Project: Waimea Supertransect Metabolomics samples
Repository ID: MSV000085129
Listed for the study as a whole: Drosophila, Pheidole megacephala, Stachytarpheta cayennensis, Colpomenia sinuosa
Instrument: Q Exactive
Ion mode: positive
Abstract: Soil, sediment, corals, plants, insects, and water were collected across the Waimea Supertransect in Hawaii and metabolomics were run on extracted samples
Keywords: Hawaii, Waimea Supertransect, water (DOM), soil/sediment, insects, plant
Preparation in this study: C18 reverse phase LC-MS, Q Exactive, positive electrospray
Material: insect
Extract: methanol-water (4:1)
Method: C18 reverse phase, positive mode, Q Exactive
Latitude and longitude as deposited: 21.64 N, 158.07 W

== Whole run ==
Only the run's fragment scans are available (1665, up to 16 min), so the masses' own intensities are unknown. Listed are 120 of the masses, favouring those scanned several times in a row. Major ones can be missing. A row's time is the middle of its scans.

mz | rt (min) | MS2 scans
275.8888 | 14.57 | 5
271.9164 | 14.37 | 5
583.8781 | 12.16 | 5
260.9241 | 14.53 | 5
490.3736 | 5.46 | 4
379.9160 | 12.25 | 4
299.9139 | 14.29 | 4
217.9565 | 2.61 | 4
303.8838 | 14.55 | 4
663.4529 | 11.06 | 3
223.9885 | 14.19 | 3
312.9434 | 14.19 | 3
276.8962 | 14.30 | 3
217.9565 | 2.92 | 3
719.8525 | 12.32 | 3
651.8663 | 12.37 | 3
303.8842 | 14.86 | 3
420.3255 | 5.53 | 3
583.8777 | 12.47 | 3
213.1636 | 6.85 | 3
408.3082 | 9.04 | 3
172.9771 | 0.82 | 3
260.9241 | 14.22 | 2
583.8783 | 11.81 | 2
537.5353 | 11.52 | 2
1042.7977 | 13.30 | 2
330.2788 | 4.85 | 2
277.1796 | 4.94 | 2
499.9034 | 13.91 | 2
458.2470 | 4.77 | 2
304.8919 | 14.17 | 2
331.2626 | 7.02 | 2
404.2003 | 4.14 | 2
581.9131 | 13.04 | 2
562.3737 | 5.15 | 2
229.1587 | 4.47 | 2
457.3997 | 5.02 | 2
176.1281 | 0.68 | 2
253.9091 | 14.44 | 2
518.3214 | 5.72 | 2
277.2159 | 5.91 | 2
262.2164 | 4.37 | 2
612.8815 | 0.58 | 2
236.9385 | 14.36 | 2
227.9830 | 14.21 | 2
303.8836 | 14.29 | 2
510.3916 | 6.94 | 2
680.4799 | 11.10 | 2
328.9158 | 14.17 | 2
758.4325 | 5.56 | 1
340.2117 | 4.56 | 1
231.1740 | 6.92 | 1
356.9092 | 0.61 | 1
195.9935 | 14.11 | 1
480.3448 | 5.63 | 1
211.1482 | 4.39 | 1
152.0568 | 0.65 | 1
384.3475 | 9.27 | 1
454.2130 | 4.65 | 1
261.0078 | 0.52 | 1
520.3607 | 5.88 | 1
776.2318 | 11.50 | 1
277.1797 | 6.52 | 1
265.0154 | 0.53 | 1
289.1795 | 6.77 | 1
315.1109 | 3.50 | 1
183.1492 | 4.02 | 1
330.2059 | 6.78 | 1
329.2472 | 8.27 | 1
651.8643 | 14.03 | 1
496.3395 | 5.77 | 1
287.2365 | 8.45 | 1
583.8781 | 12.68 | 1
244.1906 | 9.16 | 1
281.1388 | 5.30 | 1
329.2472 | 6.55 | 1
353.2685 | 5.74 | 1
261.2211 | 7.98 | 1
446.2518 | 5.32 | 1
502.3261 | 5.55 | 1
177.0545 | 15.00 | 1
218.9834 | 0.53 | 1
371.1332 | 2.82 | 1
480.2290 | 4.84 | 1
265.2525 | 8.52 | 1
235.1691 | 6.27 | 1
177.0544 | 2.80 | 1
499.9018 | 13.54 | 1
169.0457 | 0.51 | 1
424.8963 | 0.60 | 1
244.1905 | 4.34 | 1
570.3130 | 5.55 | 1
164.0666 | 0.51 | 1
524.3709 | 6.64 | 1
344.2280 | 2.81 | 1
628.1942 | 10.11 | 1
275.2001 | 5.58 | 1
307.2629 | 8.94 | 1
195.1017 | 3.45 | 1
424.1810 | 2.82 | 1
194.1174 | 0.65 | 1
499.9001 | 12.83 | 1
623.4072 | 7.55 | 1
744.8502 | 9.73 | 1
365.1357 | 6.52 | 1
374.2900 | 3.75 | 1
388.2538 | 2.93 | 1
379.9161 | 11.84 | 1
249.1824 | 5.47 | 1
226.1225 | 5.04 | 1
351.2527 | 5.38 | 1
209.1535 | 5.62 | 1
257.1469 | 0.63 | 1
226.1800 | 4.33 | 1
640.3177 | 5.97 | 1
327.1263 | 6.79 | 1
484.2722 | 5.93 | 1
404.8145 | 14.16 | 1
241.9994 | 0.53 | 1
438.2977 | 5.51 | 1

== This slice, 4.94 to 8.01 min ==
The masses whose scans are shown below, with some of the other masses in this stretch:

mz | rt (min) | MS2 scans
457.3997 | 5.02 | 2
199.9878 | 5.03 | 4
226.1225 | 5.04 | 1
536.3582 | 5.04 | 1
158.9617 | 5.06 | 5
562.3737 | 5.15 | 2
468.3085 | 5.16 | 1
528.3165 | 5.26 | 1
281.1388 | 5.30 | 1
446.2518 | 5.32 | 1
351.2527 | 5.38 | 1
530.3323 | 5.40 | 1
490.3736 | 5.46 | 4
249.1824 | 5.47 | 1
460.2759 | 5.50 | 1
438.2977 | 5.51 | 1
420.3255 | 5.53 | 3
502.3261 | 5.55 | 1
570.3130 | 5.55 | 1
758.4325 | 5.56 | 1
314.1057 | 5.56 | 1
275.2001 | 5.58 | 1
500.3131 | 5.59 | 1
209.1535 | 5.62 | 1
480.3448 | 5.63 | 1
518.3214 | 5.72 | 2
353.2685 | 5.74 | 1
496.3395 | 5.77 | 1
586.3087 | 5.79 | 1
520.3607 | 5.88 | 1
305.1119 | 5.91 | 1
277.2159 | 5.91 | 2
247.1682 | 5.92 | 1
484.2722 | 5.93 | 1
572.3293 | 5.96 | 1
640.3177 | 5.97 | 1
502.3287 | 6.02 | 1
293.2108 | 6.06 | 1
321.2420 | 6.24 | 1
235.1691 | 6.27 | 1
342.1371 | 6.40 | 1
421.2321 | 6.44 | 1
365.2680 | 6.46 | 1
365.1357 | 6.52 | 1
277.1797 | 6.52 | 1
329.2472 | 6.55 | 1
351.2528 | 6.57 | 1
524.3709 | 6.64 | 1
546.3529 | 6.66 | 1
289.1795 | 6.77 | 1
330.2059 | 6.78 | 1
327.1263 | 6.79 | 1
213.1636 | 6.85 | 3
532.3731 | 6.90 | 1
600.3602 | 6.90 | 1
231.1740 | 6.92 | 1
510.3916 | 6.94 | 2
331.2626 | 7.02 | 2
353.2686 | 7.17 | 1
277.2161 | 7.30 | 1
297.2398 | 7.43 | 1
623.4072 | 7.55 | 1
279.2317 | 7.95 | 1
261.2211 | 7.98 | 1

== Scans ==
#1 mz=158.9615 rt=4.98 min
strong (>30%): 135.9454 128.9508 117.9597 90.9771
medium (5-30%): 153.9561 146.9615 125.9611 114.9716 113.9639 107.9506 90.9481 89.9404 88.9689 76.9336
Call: Reads as salt cluster ion. Estimated probability 0.80.

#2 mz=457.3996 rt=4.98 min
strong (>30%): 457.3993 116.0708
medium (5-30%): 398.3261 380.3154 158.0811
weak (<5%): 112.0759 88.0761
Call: The ion is C26H53N2O4+. Estimated probability 0.99.
Assigned peaks: 457.3993: C26H53N2O4+ (precursor); 398.3261: C23H44NO4+ (C3H9N lost); 158.0811: C7H12NO3+; 116.0708: C5H10NO2+; 112.0759: C6H10NO+; 88.0761: C4H10NO+

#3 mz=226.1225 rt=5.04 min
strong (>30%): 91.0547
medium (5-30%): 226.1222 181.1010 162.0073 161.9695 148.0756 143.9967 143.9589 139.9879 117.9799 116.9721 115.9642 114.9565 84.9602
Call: The ion is C15H16NO+. Some main peaks are unassigned, so the spectrum may be mixed.

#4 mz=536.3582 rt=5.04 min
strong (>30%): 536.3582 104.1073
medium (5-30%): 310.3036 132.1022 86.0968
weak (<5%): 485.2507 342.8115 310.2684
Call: Candidate ion formulas, none certain: C30H50NO7+ 0.53. If right, neutral C30H49NO7, [M+H]+. Assuming C30H50NO7+: assigned ions: 132.1022 C6H14NO2+, 104.1073 C5H14NO+, 86.0968 C5H12N+.

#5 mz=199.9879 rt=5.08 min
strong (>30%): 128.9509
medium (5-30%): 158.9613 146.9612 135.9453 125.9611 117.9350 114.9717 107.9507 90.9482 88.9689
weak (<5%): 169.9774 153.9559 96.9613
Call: Reads as inorganic or metal-containing ion. Estimated probability 0.80.

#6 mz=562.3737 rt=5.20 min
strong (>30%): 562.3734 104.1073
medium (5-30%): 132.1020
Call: Tentatively LDGCC 22:6, CCC=CCC=CCC=CCC=CCC=CCC=CCCC(=O)OCC(O)COC(OCC[N+](C)(C)C)C(=O)[O-] or a related isomer (C32H51NO7, [M+H]+). Estimated probability 0.67. Class: Glycerolipids.
Assigned peaks: 562.3734: C32H52NO7+ (precursor); 132.1020: C6H14NO2+; 104.1073: C5H14NO+

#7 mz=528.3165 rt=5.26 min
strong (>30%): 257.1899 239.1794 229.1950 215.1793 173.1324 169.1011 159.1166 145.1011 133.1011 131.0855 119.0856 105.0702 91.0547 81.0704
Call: Tentative composition C27H46NO9+. Estimated probability 0.60.
Assigned peaks: 257.1899: C18H25O+; 239.1794: C18H23+; 229.1950: C17H25+; 215.1793: C16H23+; 173.1324: C13H17+; 169.1011: C13H13+; 159.1166: C12H15+; 145.1011: C11H13+; 133.1011: C10H13+; 131.0855: C10H11+; 119.0856: C9H11+; 105.0702: C8H9+; 91.0547: C7H7+; 81.0704: C6H9+

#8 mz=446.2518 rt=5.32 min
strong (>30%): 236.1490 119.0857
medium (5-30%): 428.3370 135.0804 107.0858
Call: Tentative composition C25H36NO6+. A better scan would help confirm this. Estimated probability 0.74.
Assigned peaks: 236.1490: C10H22NO5+; 135.0804: C9H11O+; 119.0857: C9H11+; 107.0858: C8H11+

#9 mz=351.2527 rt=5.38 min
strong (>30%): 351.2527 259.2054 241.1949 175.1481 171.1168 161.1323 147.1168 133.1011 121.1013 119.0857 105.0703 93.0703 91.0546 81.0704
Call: The ion is C21H35O4+. Estimated probability 1.00.
Assigned peaks: 351.2527: C21H35O4+ (precursor); 259.2054: C18H27O+ (C3H8O3 lost); 241.1949: C18H25+; 175.1481: C13H19+ (C8H16O4 lost); 171.1168: C13H15+; 161.1323: C12H17+ (C9H18O4 lost); 147.1168: C11H15+; 133.1011: C10H13+; 121.1013: C9H13+; 119.0857: C9H11+; 105.0703: C8H9+; 93.0703: C7H9+; 91.0546: C7H7+; 81.0704: C6H9+

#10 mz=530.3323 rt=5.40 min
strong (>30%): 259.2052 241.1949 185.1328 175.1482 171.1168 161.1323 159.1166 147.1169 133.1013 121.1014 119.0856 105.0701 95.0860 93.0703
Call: Ion C27H48NO9+, likely [M+NH4]+ of C27H44O9; structure open. Estimated probability 0.97.
Assigned peaks: 259.2052: C18H27O+; 241.1949: C18H25+; 185.1328: C14H17+; 175.1482: C13H19+; 171.1168: C13H15+; 161.1323: C12H17+; 159.1166: C12H15+; 147.1169: C11H15+; 133.1013: C10H13+; 121.1014: C9H13+; 119.0856: C9H11+; 105.0701: C8H9+; 95.0860: C7H11+; 93.0703: C7H9+

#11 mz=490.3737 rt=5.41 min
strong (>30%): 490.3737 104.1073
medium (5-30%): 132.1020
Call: [M+H]+ of C26H51NO7; probably LDGCC 16:0, CCCCCCCCCCCCCCCC(=O)OCC(O)COC(OCC[N+](C)(C)C)C(=O)[O-] or a near isomer. Estimated probability 0.84.
Assigned peaks: 490.3737: C26H52NO7+ (precursor); 132.1020: C6H14NO2+; 104.1073: C5H14NO+

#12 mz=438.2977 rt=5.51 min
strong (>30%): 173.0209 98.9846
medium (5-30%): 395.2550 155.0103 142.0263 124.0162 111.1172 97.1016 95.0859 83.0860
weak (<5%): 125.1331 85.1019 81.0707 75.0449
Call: The ion is C21H45NO6P+. Estimated probability 1.00. Class: Glycerophospholipids.
Assigned peaks: 173.0209: C3H10O6P+; 155.0103: C3H8O5P+; 142.0263: C2H9NO4P+; 125.1331: C9H17+; 124.0162: C2H7NO3P+; 111.1172: C8H15+; 98.9846: H4O4P+; 97.1016: C7H13+; 95.0859: C7H11+; 85.1019: C6H13+; 83.0860: C6H11+; 81.0707: C6H9+; 75.0449: C3H7O2+

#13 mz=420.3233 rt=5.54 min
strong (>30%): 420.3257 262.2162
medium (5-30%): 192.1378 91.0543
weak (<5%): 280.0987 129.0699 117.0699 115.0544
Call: Unknown.

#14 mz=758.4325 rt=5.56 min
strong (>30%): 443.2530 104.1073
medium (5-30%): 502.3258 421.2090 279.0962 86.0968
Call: No annotation.

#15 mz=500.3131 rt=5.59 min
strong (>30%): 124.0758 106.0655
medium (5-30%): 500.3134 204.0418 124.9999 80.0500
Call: Candidate ion formulas, none certain: C26H47NO6P+ 0.70. If right, neutral C26H46NO6P, [M+H]+. Assuming C26H47NO6P+: fragment formulas: 204.0418 C7H11NO4P+, 124.9999 C2H6O4P+, 124.0758 C7H10NO+, 106.0655 C7H8N+, 80.0500 C5H6N+.

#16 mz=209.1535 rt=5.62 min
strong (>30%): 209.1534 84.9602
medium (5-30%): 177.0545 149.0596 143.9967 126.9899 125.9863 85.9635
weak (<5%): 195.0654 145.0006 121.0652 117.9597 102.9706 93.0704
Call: Tentative composition C13H21O2+. A better scan would help confirm this.

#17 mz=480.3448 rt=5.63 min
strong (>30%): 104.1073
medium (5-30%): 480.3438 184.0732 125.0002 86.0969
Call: The ion is C24H51NO6P+. Estimated probability 1.00.
Assigned peaks: 480.3438: C24H51NO6P+ (precursor); 184.0732: C5H15NO4P+; 125.0002: C2H6O4P+; 104.1073: C5H14NO+; 86.0969: C5H12N+

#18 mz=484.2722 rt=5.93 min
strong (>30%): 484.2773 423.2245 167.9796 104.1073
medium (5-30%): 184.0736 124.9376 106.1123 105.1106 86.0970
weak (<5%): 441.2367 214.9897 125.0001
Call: Not annotated.

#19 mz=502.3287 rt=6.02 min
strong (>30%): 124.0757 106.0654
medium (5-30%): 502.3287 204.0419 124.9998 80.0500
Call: [M]+ of C26H49NO6P; probably CCCCCCCCCCCCCCCCOCC(O)COP(=O)(O)OCC[n+]1ccccc1 or a near isomer. Estimated probability 0.72.
Assigned peaks: 502.3287: C26H49NO6P+ (precursor); 204.0419: C7H11NO4P+; 124.9998: C2H6O4P+; 124.0757: C7H10NO+; 106.0654: C7H8N+; 80.0500: C5H6N+

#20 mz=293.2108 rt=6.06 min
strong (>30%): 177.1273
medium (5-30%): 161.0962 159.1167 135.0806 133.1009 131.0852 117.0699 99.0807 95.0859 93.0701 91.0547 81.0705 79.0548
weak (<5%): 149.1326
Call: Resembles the [M+H]+ spectrum of FA 18:3;O (m/z 295.2268); the precursor differs by -H2. Ion C18H29O3+, neutral C18H28O3. Treat the relationship as a lead only.
Assigned peaks: 177.1273: C12H17O+ (C6H12O2 lost); 161.0962: C11H13O+ (C7H16O2 lost); 159.1167: C12H15+ (C6H14O3 lost); 149.1326: C11H17+ (C7H12O3 lost); 135.0806: C9H11O+ (C9H18O2 lost); 133.1009: C10H13+ (C8H16O3 lost); 131.0852: C10H11+ (C8H18O3 lost); 117.0699: C9H9+ (C9H20O3 lost); 99.0807: C6H11O+ (C12H18O2 lost); 95.0859: C7H11+ (C11H18O3 lost); 93.0701: C7H9+; 91.0547: C7H7+; 81.0705: C6H9+; 79.0548: C6H7+

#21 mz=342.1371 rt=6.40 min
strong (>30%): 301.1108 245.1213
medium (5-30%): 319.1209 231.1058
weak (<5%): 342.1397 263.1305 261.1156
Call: Reads as metal adduct ion. Estimated probability 0.62.

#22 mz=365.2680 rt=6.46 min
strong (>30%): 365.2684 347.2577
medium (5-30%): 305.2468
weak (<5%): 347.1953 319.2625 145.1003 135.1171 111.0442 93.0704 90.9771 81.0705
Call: Ion C22H37O4+, likely [M+H]+ of C22H36O4; structure open. Estimated probability 0.76.
Assigned peaks: 365.2684: C22H37O4+ (precursor); 347.2577: C22H35O3+ (H2O lost); 135.1171: C10H15+; 111.0442: C6H7O2+; 93.0704: C7H9+; 81.0705: C6H9+

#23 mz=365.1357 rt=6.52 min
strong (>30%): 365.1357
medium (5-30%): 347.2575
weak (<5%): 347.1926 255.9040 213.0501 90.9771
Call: The ion is C20H22NaO5+. This ion alone may not settle the call.

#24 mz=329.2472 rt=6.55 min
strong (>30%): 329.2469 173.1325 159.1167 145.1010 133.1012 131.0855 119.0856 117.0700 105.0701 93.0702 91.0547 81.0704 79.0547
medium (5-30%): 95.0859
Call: FA 22:6, C22H32O2, [M+H]+ (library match).
Assigned peaks: 329.2469: C22H33O2+ (precursor); 173.1325: C13H17+ (C9H16O2 lost); 159.1167: C12H15+ (C10H18O2 lost); 145.1010: C11H13+ (C11H20O2 lost); 133.1012: C10H13+ (C12H20O2 lost); 131.0855: C10H11+ (C12H22O2 lost); 119.0856: C9H11+; 117.0700: C9H9+; 105.0701: C8H9+; 95.0859: C7H11+; 93.0702: C7H9+; 91.0547: C7H7+; 81.0704: C6H9+; 79.0547: C6H7+

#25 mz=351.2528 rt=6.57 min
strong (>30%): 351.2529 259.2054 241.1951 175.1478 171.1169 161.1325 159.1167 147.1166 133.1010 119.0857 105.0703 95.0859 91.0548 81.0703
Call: The ion is C21H35O4+. Estimated probability 1.00.
Assigned peaks: 351.2529: C21H35O4+ (precursor); 259.2054: C18H27O+ (C3H8O3 lost); 241.1951: C18H25+; 175.1478: C13H19+ (C8H16O4 lost); 171.1169: C13H15+; 161.1325: C12H17+ (C9H18O4 lost); 159.1167: C12H15+ (C9H20O4 lost); 147.1166: C11H15+; 133.1010: C10H13+; 119.0857: C9H11+; 105.0703: C8H9+; 95.0859: C7H11+; 91.0548: C7H7+; 81.0703: C6H9+

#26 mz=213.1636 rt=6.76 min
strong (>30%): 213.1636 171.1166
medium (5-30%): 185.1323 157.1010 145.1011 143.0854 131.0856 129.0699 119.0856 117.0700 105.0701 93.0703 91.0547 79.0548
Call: The ion is C16H21+. Estimated probability 1.00.
Assigned peaks: 213.1636: C16H21+ (precursor); 185.1323: C14H17+ (C2H4 lost); 171.1166: C13H15+ (C3H6 lost); 157.1010: C12H13+ (C4H8 lost); 145.1011: C11H13+ (C5H8 lost); 143.0854: C11H11+ (C5H10 lost); 131.0856: C10H11+ (C6H10 lost); 129.0699: C10H9+ (C6H12 lost); 119.0856: C9H11+ (C7H10 lost); 117.0700: C9H9+ (C7H12 lost); 105.0701: C8H9+ (C8H12 lost); 93.0703: C7H9+ (C9H12 lost); 91.0547: C7H7+ (C9H14 lost); 79.0548: C6H7+ (C10H14 lost)

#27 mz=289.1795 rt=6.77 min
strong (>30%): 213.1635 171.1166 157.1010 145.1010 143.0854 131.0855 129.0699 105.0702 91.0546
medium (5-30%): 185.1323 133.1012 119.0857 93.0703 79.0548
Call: The ion is C18H25O3+. Estimated probability 0.99.
Assigned peaks: 213.1635: C16H21+ (C2H4O3 lost); 185.1323: C14H17+ (C4H8O3 lost); 171.1166: C13H15+ (C5H10O3 lost); 157.1010: C12H13+ (C6H12O3 lost); 145.1010: C11H13+ (C7H12O3 lost); 143.0854: C11H11+ (C7H14O3 lost); 133.1012: C10H13+ (C8H12O3 lost); 131.0855: C10H11+ (C8H14O3 lost); 129.0699: C10H9+ (C8H16O3 lost); 119.0857: C9H11+ (C9H14O3 lost); 105.0702: C8H9+ (C10H16O3 lost); 93.0703: C7H9+ (C11H16O3 lost); 91.0546: C7H7+ (C11H18O3 lost); 79.0548: C6H7+
Structure candidates for C18H24O3 [M+H]+, most likely first: 2-[(13Z)-hexadeca-13,15-dien-2,4-diynoxy]acetic acid, C=CC=CCCCCCCCC#CC#CCOCC(=O)O 11%; none of these 89%

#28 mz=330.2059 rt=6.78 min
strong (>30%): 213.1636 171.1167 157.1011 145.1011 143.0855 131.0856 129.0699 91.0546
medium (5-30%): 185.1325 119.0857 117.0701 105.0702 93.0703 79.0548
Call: The ion is C20H28NO3+. Estimated probability 0.92.
Assigned peaks: 213.1636: C16H21+ (C4H7NO3 lost); 185.1325: C14H17+ (C6H11NO3 lost); 171.1167: C13H15+ (C7H13NO3 lost); 157.1011: C12H13+ (C8H15NO3 lost); 145.1011: C11H13+ (C9H15NO3 lost); 143.0855: C11H11+ (C9H17NO3 lost); 131.0856: C10H11+ (C10H17NO3 lost); 129.0699: C10H9+; 119.0857: C9H11+; 117.0701: C9H9+; 105.0702: C8H9+; 93.0703: C7H9+; 91.0546: C7H7+; 79.0548: C6H7+

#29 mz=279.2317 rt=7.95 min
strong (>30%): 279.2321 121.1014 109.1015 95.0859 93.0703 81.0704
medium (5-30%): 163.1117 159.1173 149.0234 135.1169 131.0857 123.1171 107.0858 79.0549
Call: Likely the lipid FA 18:3 (C18H30O2, [M+H]+). Estimated probability 0.82.
Assigned peaks: 279.2321: C18H31O2+ (precursor); 163.1117: C11H15O+ (C7H16O lost); 135.1169: C10H15+ (C8H16O2 lost); 131.0857: C10H11+; 123.1171: C9H15+ (C9H16O2 lost); 121.1014: C9H13+ (C9H18O2 lost); 109.1015: C8H13+ (C10H18O2 lost); 107.0858: C8H11+ (C10H20O2 lost); 95.0859: C7H11+ (C11H20O2 lost); 93.0703: C7H9+ (C11H22O2 lost); 81.0704: C6H9+ (C12H22O2 lost); 79.0549: C6H7+

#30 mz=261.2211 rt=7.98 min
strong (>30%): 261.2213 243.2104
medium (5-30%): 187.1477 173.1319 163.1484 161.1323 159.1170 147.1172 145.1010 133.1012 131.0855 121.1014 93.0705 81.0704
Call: Comes out with scan 29, and the two masses fit one molecule, C18H30O2, as [M+H]+ there and [M+H-H2O]+ here. A weak lead: FA 18:3, C18H30O2, [M+H-H2O]+. Estimated probability 0.55.
Assigned peaks: 261.2213: C18H29O+ (precursor); 243.2104: C18H27+ (H2O lost); 187.1477: C14H19+ (C4H10O lost); 173.1319: C13H17+ (C5H12O lost); 163.1484: C12H19+ (C6H10O lost); 161.1323: C12H17+ (C6H12O lost); 159.1170: C12H15+ (C6H14O lost); 147.1172: C11H15+ (C7H14O lost); 145.1010: C11H13+ (C7H16O lost); 133.1012: C10H13+ (C8H16O lost); 131.0855: C10H11+ (C8H18O lost); 121.1014: C9H13+ (C9H16O lost); 93.0705: C7H9+ (C11H20O lost); 81.0704: C6H9+ (C12H20O lost)

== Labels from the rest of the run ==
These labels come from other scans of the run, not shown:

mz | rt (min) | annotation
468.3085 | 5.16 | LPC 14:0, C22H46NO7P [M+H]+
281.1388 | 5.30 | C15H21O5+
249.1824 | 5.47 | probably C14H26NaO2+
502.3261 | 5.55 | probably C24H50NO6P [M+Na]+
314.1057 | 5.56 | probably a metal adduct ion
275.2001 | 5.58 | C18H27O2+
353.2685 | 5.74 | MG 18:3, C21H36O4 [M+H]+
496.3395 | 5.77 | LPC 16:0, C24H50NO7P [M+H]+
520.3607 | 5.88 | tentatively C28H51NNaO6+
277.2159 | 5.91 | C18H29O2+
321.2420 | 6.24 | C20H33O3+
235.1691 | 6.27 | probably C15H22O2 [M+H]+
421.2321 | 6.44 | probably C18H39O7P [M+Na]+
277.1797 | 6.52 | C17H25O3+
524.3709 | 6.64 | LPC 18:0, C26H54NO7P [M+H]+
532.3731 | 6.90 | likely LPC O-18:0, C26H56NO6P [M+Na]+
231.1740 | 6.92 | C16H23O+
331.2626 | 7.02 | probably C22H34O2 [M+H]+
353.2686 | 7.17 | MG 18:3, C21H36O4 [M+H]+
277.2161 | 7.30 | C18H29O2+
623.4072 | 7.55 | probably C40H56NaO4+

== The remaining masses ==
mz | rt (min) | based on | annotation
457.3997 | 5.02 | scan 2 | C26H53N2O4+
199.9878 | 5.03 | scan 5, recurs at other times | probably an inorganic or metal-containing ion (perhaps background, or a peak's tail)
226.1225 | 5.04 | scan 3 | probably C15H16NO+ (the spectrum may be mixed)
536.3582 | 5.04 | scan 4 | no label
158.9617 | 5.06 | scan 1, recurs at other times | probably a salt cluster ion (perhaps background, or a peak's tail)
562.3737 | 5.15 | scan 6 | tentatively LDGCC 22:6 or an isomer, C32H51NO7 [M+H]+
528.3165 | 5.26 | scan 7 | tentatively C27H46NO9+
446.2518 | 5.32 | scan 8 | tentatively C25H36NO6+
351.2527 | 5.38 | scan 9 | C21H35O4+
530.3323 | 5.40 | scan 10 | probably C27H44O9 [M+NH4]+
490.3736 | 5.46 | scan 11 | likely LDGCC 16:0 or an isomer, C26H51NO7 [M+H]+
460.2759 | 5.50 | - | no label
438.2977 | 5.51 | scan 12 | C21H45NO6P+
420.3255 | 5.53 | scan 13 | no label
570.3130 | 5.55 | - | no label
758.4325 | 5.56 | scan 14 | no label
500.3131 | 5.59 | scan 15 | no label
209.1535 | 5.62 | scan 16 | tentatively C13H21O2+
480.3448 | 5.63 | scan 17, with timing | probably [M+H]+ of the molecule that gives 502.3261 (C24H50NO6P)
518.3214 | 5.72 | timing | probably [M+Na]+ of the molecule that gives 496.3395 (LPC 16:0)
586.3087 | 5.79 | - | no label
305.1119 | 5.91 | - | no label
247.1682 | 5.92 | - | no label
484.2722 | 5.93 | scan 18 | no label
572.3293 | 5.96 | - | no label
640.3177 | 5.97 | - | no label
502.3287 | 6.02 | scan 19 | likely CCCCCCCCCCCCCCCCOCC(O)COP(=O)(O)OCC[n+]1ccccc1 or an isomer, C26H49NO6P [M]+
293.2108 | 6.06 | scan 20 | probably C18H28O3 [M+H]+
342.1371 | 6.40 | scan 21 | probably a metal adduct ion
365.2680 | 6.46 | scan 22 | probably C22H36O4 [M+H]+
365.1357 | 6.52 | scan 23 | probably C20H22NaO5+
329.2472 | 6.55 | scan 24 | putatively FA 22:6, C22H32O2 [M+H]+
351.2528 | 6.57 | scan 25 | C21H35O4+
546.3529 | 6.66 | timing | probably [M+Na]+ of the molecule that gives 524.3709 (LPC 18:0)
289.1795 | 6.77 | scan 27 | C18H25O3+
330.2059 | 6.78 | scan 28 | C20H28NO3+
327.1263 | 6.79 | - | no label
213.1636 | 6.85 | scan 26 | C16H21+
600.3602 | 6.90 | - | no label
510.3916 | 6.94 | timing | probably [M+H]+ of the molecule that gives 532.3731 (likely LPC O-18:0)
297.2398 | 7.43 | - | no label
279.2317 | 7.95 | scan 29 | likely FA 18:3, C18H30O2 [M+H]+
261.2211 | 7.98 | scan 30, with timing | probably [M+H-H2O]+ of the molecule that gives 279.2317 (likely FA 18:3)

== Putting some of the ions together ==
- At 5.55 min, 2 masses probably come from one molecule, C24H50NO6P: 502.3261 [M+Na]+ and 480.3448 [M+H]+.
- At 5.77 min, 2 masses probably come from one molecule, LPC 16:0 (C24H50NO7P): 496.3395 [M+H]+ and 518.3214 [M+Na]+.
- At 6.64 min, 2 masses probably come from one molecule, LPC 18:0 (C26H54NO7P): 524.3709 [M+H]+ and 546.3529 [M+Na]+.
- At 6.90 min, 2 masses probably come from one molecule, likely LPC O-18:0 (C26H56NO6P): 532.3731 [M+Na]+ and 510.3916 [M+H]+.
- At 7.95 min, 2 masses probably come from one molecule, likely FA 18:3 (C18H30O2): 279.2317 [M+H]+ and 261.2211 [M+H-H2O]+.